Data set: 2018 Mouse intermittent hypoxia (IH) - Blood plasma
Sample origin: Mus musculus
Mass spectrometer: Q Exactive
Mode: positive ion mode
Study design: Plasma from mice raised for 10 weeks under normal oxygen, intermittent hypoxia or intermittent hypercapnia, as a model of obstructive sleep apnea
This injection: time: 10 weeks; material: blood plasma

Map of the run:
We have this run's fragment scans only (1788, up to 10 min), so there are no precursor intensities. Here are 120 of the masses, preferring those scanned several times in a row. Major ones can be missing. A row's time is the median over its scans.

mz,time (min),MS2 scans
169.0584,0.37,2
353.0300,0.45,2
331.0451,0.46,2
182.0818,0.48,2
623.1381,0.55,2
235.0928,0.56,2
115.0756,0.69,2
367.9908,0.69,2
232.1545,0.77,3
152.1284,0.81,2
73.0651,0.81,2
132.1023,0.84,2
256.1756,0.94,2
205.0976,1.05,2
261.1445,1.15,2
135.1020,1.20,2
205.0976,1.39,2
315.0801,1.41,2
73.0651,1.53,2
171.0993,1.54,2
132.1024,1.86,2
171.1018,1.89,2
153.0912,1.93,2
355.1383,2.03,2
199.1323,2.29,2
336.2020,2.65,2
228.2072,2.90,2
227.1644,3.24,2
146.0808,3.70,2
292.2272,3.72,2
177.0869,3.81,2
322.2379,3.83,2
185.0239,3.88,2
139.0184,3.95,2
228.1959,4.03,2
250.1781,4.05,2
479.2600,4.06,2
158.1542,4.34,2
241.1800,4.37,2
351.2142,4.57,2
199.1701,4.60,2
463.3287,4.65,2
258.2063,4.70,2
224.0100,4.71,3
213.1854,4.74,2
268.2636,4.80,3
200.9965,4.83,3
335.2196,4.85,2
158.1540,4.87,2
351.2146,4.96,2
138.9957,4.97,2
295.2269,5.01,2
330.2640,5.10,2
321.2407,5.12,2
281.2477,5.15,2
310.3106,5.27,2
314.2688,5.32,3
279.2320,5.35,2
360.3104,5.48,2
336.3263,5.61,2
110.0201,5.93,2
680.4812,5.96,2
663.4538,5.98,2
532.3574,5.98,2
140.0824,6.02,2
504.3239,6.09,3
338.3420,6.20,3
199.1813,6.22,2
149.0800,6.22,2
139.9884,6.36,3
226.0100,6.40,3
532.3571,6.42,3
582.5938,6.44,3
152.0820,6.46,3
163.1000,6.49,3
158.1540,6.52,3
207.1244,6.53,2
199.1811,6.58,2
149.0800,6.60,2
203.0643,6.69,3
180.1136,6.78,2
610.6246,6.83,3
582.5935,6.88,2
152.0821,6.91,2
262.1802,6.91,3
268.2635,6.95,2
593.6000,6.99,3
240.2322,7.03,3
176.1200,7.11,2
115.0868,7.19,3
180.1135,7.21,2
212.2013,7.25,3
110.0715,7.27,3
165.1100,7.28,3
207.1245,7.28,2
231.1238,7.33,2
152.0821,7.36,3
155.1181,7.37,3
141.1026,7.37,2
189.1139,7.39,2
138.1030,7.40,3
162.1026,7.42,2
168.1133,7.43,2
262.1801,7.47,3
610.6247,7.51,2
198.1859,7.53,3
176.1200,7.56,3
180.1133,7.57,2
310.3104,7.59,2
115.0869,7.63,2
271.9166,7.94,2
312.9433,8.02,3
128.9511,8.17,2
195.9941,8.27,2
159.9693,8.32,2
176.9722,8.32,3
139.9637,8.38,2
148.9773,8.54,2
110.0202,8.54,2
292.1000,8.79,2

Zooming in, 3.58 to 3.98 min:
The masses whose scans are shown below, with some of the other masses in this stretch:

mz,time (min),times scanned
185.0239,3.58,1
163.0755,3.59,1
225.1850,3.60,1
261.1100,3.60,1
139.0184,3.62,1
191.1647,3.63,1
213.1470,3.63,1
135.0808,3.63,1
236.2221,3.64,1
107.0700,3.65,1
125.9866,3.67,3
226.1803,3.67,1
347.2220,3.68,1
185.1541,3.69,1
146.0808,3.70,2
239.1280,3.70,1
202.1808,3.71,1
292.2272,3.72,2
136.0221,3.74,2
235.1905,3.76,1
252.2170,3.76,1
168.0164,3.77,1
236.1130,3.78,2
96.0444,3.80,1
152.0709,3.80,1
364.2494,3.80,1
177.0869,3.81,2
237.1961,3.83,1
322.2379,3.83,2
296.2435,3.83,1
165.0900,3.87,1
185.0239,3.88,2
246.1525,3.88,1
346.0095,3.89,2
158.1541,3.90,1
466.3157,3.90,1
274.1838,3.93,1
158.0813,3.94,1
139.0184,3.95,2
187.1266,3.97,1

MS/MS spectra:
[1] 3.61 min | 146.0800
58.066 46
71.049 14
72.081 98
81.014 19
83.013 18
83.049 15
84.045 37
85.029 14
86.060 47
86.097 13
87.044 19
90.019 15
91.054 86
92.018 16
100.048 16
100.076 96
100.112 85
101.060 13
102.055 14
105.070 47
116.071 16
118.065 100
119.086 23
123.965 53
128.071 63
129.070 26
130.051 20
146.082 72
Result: Fragments with one fitting formula: 130.051 C5H8NO3+, 128.071 C6H10NO2+, 116.071 C5H10NO2+, 102.055 C4H8NO2+, 101.060 C5H9O2+, 100.076 C5H10NO+, 87.044 C4H7O2+, 86.097 C5H12N+, 86.060 C4H8NO+, 85.029 C4H5O2+, 84.045 C4H6NO+, 83.049 C5H7O+, 72.081 C4H10N+, 71.049 C4H7O+, 58.066 C3H8N+. Often a marker: 84.045 (glutamate or glutamine fragment); isomers are possible.

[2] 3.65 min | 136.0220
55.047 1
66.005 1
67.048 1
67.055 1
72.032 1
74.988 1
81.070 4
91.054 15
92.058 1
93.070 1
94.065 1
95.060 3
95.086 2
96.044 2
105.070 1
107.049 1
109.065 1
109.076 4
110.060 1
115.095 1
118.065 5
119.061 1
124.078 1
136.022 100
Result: Unknown.

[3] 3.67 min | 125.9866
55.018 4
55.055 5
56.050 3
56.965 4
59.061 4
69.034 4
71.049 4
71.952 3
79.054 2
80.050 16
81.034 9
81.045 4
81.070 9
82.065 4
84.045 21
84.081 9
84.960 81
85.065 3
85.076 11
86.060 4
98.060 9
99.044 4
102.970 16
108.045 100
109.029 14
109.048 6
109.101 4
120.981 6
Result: Probably not a sample metabolite as such: calcium adduct ion, CaC3H4NO2+. This scan alone may not settle the call. (p = 0.77)

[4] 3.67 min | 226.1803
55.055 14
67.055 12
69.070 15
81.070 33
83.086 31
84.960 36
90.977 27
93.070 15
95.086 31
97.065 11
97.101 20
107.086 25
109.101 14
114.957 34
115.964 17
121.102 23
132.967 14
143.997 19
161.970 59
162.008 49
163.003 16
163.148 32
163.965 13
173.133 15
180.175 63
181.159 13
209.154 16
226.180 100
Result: The ion is C13H24NO2+. This scan alone may not settle the call. (p = 0.98).
Structure candidates, most likely first: 13-amino-13-oxotridecanoic acid, NC(=O)CCCCCCCCCCCC(=O)O as [M+H-H2O]+ (in silico): 0.08; azacyclotetradecane-2,14-dione, O=C1CCCCCCCCCCCC(=O)N1 as [M+H]+: 0.04; not listed: 0.88
Peak formulas, by exact mass: m/z 55.055 C4H7+; m/z 67.055 C5H7+; m/z 69.070 C5H9+; m/z 81.070 C6H9+; m/z 83.086 C6H11+; m/z 93.070 C7H9+; m/z 95.086 C7H11+; m/z 97.065 C6H9O+; m/z 97.101 C7H13+; m/z 107.086 C8H11+; m/z 109.101 C8H13+; m/z 121.102 C9H13+; m/z 163.148 C12H19+ loss of CH5NO2; m/z 173.133 C13H17+ loss of 2 H2O + NH3; m/z 180.175 C12H22N+ loss of CH2O2; m/z 181.159 C12H21O+ loss of CH3NO; m/z 209.154 C13H21O2+ loss of NH3; m/z 226.180 C13H24NO2+ precursor

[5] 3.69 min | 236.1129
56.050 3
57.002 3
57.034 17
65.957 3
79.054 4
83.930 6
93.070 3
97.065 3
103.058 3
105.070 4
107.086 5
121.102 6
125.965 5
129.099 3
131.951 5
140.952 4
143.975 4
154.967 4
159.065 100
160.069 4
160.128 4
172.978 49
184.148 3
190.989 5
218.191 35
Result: Likely triacetin, CC(=O)OCC(COC(C)=O)OC(C)=O (C9H14O6, [M+NH4]+). (p = 0.81). Class: Glycerolipids.
Structure candidates for C9H14O6 [M+NH4]+, most likely first: triacetin, CC(=O)OCC(COC(C)=O)OC(C)=O: 0.81; 1,1-diacetyloxypropan-2-yl acetate, CC(=O)OC(C)C(OC(C)=O)OC(C)=O: 0.04; not listed: 0.15
Peak formulas, by exact mass: m/z 57.034 C3H5O+; m/z 79.054 C6H7+; m/z 107.086 C8H11+; m/z 159.065 C7H11O4+ loss of C2H7NO2

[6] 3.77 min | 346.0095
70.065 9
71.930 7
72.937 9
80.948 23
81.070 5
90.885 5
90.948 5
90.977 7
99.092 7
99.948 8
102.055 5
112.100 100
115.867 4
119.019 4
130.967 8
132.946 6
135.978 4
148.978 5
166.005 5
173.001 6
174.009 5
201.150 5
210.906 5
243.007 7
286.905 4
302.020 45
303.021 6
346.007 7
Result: Probably not a sample metabolite as such: iron adduct ion, FeC10H14N2O8+. This scan alone may not settle the call. (p = 0.69)

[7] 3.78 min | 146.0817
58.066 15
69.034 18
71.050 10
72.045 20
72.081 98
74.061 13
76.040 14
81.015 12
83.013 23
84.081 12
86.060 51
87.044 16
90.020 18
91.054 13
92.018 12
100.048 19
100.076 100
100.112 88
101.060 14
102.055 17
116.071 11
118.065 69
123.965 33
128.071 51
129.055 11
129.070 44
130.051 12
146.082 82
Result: Likely formula C6H11NO3 ([M+H]+, ion C6H12NO3+). (p = 0.88).
Peak formulas, by exact mass: m/z 58.066 C3H8N+ loss of C3H4O3; m/z 69.034 C4H5O+ loss of C2H7NO2; m/z 71.050 C4H7O+ loss of C2H5NO2; m/z 72.045 C3H6NO+ loss of C3H6O2; m/z 72.081 C4H10N+ loss of C2H2O3; m/z 74.061 C3H8NO+ loss of C3H4O2; m/z 76.040 C2H6NO2+ loss of C4H6O; m/z 83.013 C4H3O2+; m/z 84.081 C5H10N+ loss of CH2O3; m/z 86.060 C4H8NO+ loss of C2H4O2; m/z 87.044 C4H7O2+ loss of C2H5NO; m/z 90.020 C2H4NO3+ loss of C4H8; m/z 100.076 C5H10NO+ loss of CH2O2; m/z 101.060 C5H9O2+ loss of CH3NO; m/z 102.055 C4H8NO2+ loss of C2H4O; m/z 116.071 C5H10NO2+ loss of CH2O; m/z 128.071 C6H10NO2+ loss of H2O; m/z 129.055 C6H9O3+ loss of NH3; m/z 130.051 C5H8NO3+ loss of CH4; m/z 146.082 C6H12NO3+ precursor

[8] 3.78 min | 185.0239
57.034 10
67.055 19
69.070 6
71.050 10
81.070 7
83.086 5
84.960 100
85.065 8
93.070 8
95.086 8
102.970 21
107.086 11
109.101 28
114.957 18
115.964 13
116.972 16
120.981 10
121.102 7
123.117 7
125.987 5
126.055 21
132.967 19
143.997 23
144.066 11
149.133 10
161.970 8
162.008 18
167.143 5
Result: Likely inorganic or metal-containing ion. This scan alone may not settle the call. (p = 0.78)

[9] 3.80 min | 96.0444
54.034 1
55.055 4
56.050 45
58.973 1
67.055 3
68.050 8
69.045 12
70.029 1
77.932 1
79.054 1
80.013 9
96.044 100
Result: Likely formula C5H5NO ([M+H]+, ion C5H6NO+). (p = 0.73).
Structure candidates for C5H5NO [M+H]+, most likely first: 3-hydroxypyridine, Oc1cccnc1: 0.06; 4-Pyridinol, O=c1cc[nH]cc1: 0.04; not listed: 0.90
Peak formulas, by exact mass: m/z 68.050 C4H6N+ loss of CO; m/z 80.013 C4H2NO+ loss of CH4; m/z 96.044 C5H6NO+ precursor

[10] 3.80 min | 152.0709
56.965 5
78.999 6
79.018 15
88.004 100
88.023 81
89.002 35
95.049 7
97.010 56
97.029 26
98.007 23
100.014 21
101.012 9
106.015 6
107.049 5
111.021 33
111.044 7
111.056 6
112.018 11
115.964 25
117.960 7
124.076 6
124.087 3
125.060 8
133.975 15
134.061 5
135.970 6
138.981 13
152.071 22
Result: Tentative composition C8H10NO2+. This ion alone may not settle the call. Much of the strong signal is not assigned to this ion.

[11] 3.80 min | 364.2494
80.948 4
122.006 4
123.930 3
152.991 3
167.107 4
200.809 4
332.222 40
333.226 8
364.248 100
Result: The ion is C21H34NO4+. This scan alone may not settle the call. (p = 0.95).
Peak formulas, by exact mass: m/z 167.107 C10H15O2+; m/z 332.222 C20H30NO3+ loss of CH4O; m/z 364.248 C21H34NO4+ precursor

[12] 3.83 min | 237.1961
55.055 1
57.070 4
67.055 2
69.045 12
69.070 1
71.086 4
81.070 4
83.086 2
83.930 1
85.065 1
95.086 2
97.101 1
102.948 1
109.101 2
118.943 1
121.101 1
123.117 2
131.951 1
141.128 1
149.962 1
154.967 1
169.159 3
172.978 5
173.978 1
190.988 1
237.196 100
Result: Likely formula C14H24N2O ([M+H]+, ion C14H25N2O+). (p = 0.89). Class: Azoles.
Structure candidates for C14H24N2O [M+H]+, most likely first: CCCCCCCCC(=O)CCn1ccnc1 (in silico): 0.22; not listed: 0.78
Peak formulas, by exact mass: m/z 55.055 C4H7+; m/z 57.070 C4H9+; m/z 67.055 C5H7+; m/z 69.045 C3H5N2+; m/z 69.070 C5H9+; m/z 71.086 C5H11+; m/z 81.070 C6H9+; m/z 83.086 C6H11+; m/z 85.065 C5H9O+; m/z 95.086 C7H11+; m/z 97.101 C7H13+; m/z 109.101 C8H13+; m/z 121.101 C9H13+; m/z 123.117 C9H15+; m/z 141.128 C9H17O+ loss of C5H8N2; m/z 169.159 C11H21O+ loss of C3H4N2; m/z 237.196 C14H25N2O+ precursor

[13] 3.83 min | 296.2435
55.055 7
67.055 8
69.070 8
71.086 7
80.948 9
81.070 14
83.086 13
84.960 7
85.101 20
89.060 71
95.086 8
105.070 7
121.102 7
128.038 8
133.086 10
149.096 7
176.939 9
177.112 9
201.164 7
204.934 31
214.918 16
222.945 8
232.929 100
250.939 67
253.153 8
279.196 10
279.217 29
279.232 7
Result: The ion is C14H34NO5+. This scan alone may not settle the call. Much of the strong signal is not assigned to this ion.

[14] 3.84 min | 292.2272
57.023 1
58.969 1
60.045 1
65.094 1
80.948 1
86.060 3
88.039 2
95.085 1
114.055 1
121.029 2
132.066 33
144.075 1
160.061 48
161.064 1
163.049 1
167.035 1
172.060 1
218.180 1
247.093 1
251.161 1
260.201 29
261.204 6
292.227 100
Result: Losses from the precursor: CH4O to 260.201. Fragments with one fitting formula: 86.060 C4H8NO+.

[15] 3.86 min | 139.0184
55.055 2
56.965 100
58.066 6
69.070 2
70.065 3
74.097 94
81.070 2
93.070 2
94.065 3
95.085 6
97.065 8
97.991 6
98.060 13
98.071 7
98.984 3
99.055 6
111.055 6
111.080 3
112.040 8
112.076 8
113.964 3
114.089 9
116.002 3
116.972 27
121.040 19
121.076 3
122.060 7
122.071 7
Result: Unknown.

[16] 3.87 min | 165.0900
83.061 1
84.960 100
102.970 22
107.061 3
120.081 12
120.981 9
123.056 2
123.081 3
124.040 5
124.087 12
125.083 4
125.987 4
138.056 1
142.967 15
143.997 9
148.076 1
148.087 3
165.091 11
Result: Fragments with one fitting formula: 124.087 C6H10N3+, 120.081 C8H10N+.

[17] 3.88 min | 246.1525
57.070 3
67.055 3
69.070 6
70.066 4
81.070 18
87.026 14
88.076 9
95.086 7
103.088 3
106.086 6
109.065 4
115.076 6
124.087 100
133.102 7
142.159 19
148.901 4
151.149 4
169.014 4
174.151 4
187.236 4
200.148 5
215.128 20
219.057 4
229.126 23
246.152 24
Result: Tentative composition C12H24NO2S+.

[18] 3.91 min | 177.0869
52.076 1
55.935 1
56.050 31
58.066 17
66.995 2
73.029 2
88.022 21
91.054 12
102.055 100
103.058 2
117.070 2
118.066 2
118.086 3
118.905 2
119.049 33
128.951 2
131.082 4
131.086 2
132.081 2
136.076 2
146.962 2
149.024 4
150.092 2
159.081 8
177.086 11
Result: Tentatively Ethylenediaminediacetic acid, O=C(O)CNCCNCC(=O)O (C6H12N2O4, [M+H]+). (p = 0.55). Class: Carboxylic acids and derivatives. This scan alone may not settle the call.
Structure candidates for C6H12N2O4 [M+H]+, most likely first: Ethylenediaminediacetic acid, O=C(O)CNCCNCC(=O)O: 0.55; 2-amino-3-(carboxymethylamino)butanoic acid, CC(NCC(=O)O)C(N)C(=O)O: 0.09; 2-amino-4-(2-aminoacetyl)oxybutanoic acid, NCC(=O)OCCC(N)C(=O)O: 0.05; not listed: 0.31
Peak formulas, by exact mass: m/z 56.050 C3H6N+; m/z 58.066 C3H8N+; m/z 102.055 C4H8NO2+ loss of C2H5NO2; m/z 177.086 C6H13N2O4+ precursor

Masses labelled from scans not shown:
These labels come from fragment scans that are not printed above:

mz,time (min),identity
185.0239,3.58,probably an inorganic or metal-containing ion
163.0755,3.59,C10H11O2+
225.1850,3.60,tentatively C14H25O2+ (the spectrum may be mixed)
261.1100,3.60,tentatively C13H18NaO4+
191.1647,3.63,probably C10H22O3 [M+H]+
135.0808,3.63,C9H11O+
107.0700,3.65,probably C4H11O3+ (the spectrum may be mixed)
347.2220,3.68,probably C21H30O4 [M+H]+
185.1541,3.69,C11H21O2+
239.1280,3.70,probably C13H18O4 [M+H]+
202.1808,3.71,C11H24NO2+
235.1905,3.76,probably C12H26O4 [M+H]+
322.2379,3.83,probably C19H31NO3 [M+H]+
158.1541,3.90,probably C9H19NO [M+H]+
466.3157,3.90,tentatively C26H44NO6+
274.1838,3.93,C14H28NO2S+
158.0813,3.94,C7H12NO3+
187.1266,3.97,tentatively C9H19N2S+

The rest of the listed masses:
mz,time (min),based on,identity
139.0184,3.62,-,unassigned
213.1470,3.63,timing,probably [M+Na]+ of the molecule that gives 191.1647 (C10H22O3)
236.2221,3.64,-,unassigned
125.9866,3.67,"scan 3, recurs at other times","probably a calcium adduct ion (perhaps background, or a peak's tail)"
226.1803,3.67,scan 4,probably C13H24NO2+
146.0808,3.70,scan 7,probably C6H11NO3 [M+H]+
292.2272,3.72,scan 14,unassigned
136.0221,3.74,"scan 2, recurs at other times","unassigned (perhaps background, or a peak's tail)"
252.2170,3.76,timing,probably [M+NH4]+ of the molecule that gives 235.1905 (C12H26O4)
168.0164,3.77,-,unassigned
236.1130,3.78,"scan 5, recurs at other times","likely triacetin, C9H14O6 [M+NH4]+ (perhaps background, or a peak's tail)"
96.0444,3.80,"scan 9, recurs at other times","probably C5H5NO [M+H]+ (perhaps background, or a peak's tail)"
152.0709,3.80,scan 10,tentatively C8H10NO2+ (the spectrum may be mixed)
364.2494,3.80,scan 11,probably C21H34NO4+
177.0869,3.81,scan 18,"tentatively Ethylenediaminediacetic acid, C6H12N2O4 [M+H]+"
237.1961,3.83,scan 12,probably C14H24N2O [M+H]+
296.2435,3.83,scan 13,probably C14H34NO5+ (the spectrum may be mixed)
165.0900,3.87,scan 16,unassigned
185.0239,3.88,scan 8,probably an inorganic or metal-containing ion
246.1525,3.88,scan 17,tentatively C12H24NO2S+
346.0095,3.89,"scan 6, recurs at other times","probably an iron adduct ion (perhaps background, or a peak's tail)"
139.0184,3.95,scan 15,unassigned

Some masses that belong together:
- At 3.63 min, 2 masses probably come from one molecule, C10H22O3: 191.1647 [M+H]+ and 213.1470 [M+Na]+.
- At 3.76 min, 2 masses probably come from one molecule, C12H26O4: 235.1905 [M+H]+ and 252.2170 [M+NH4]+.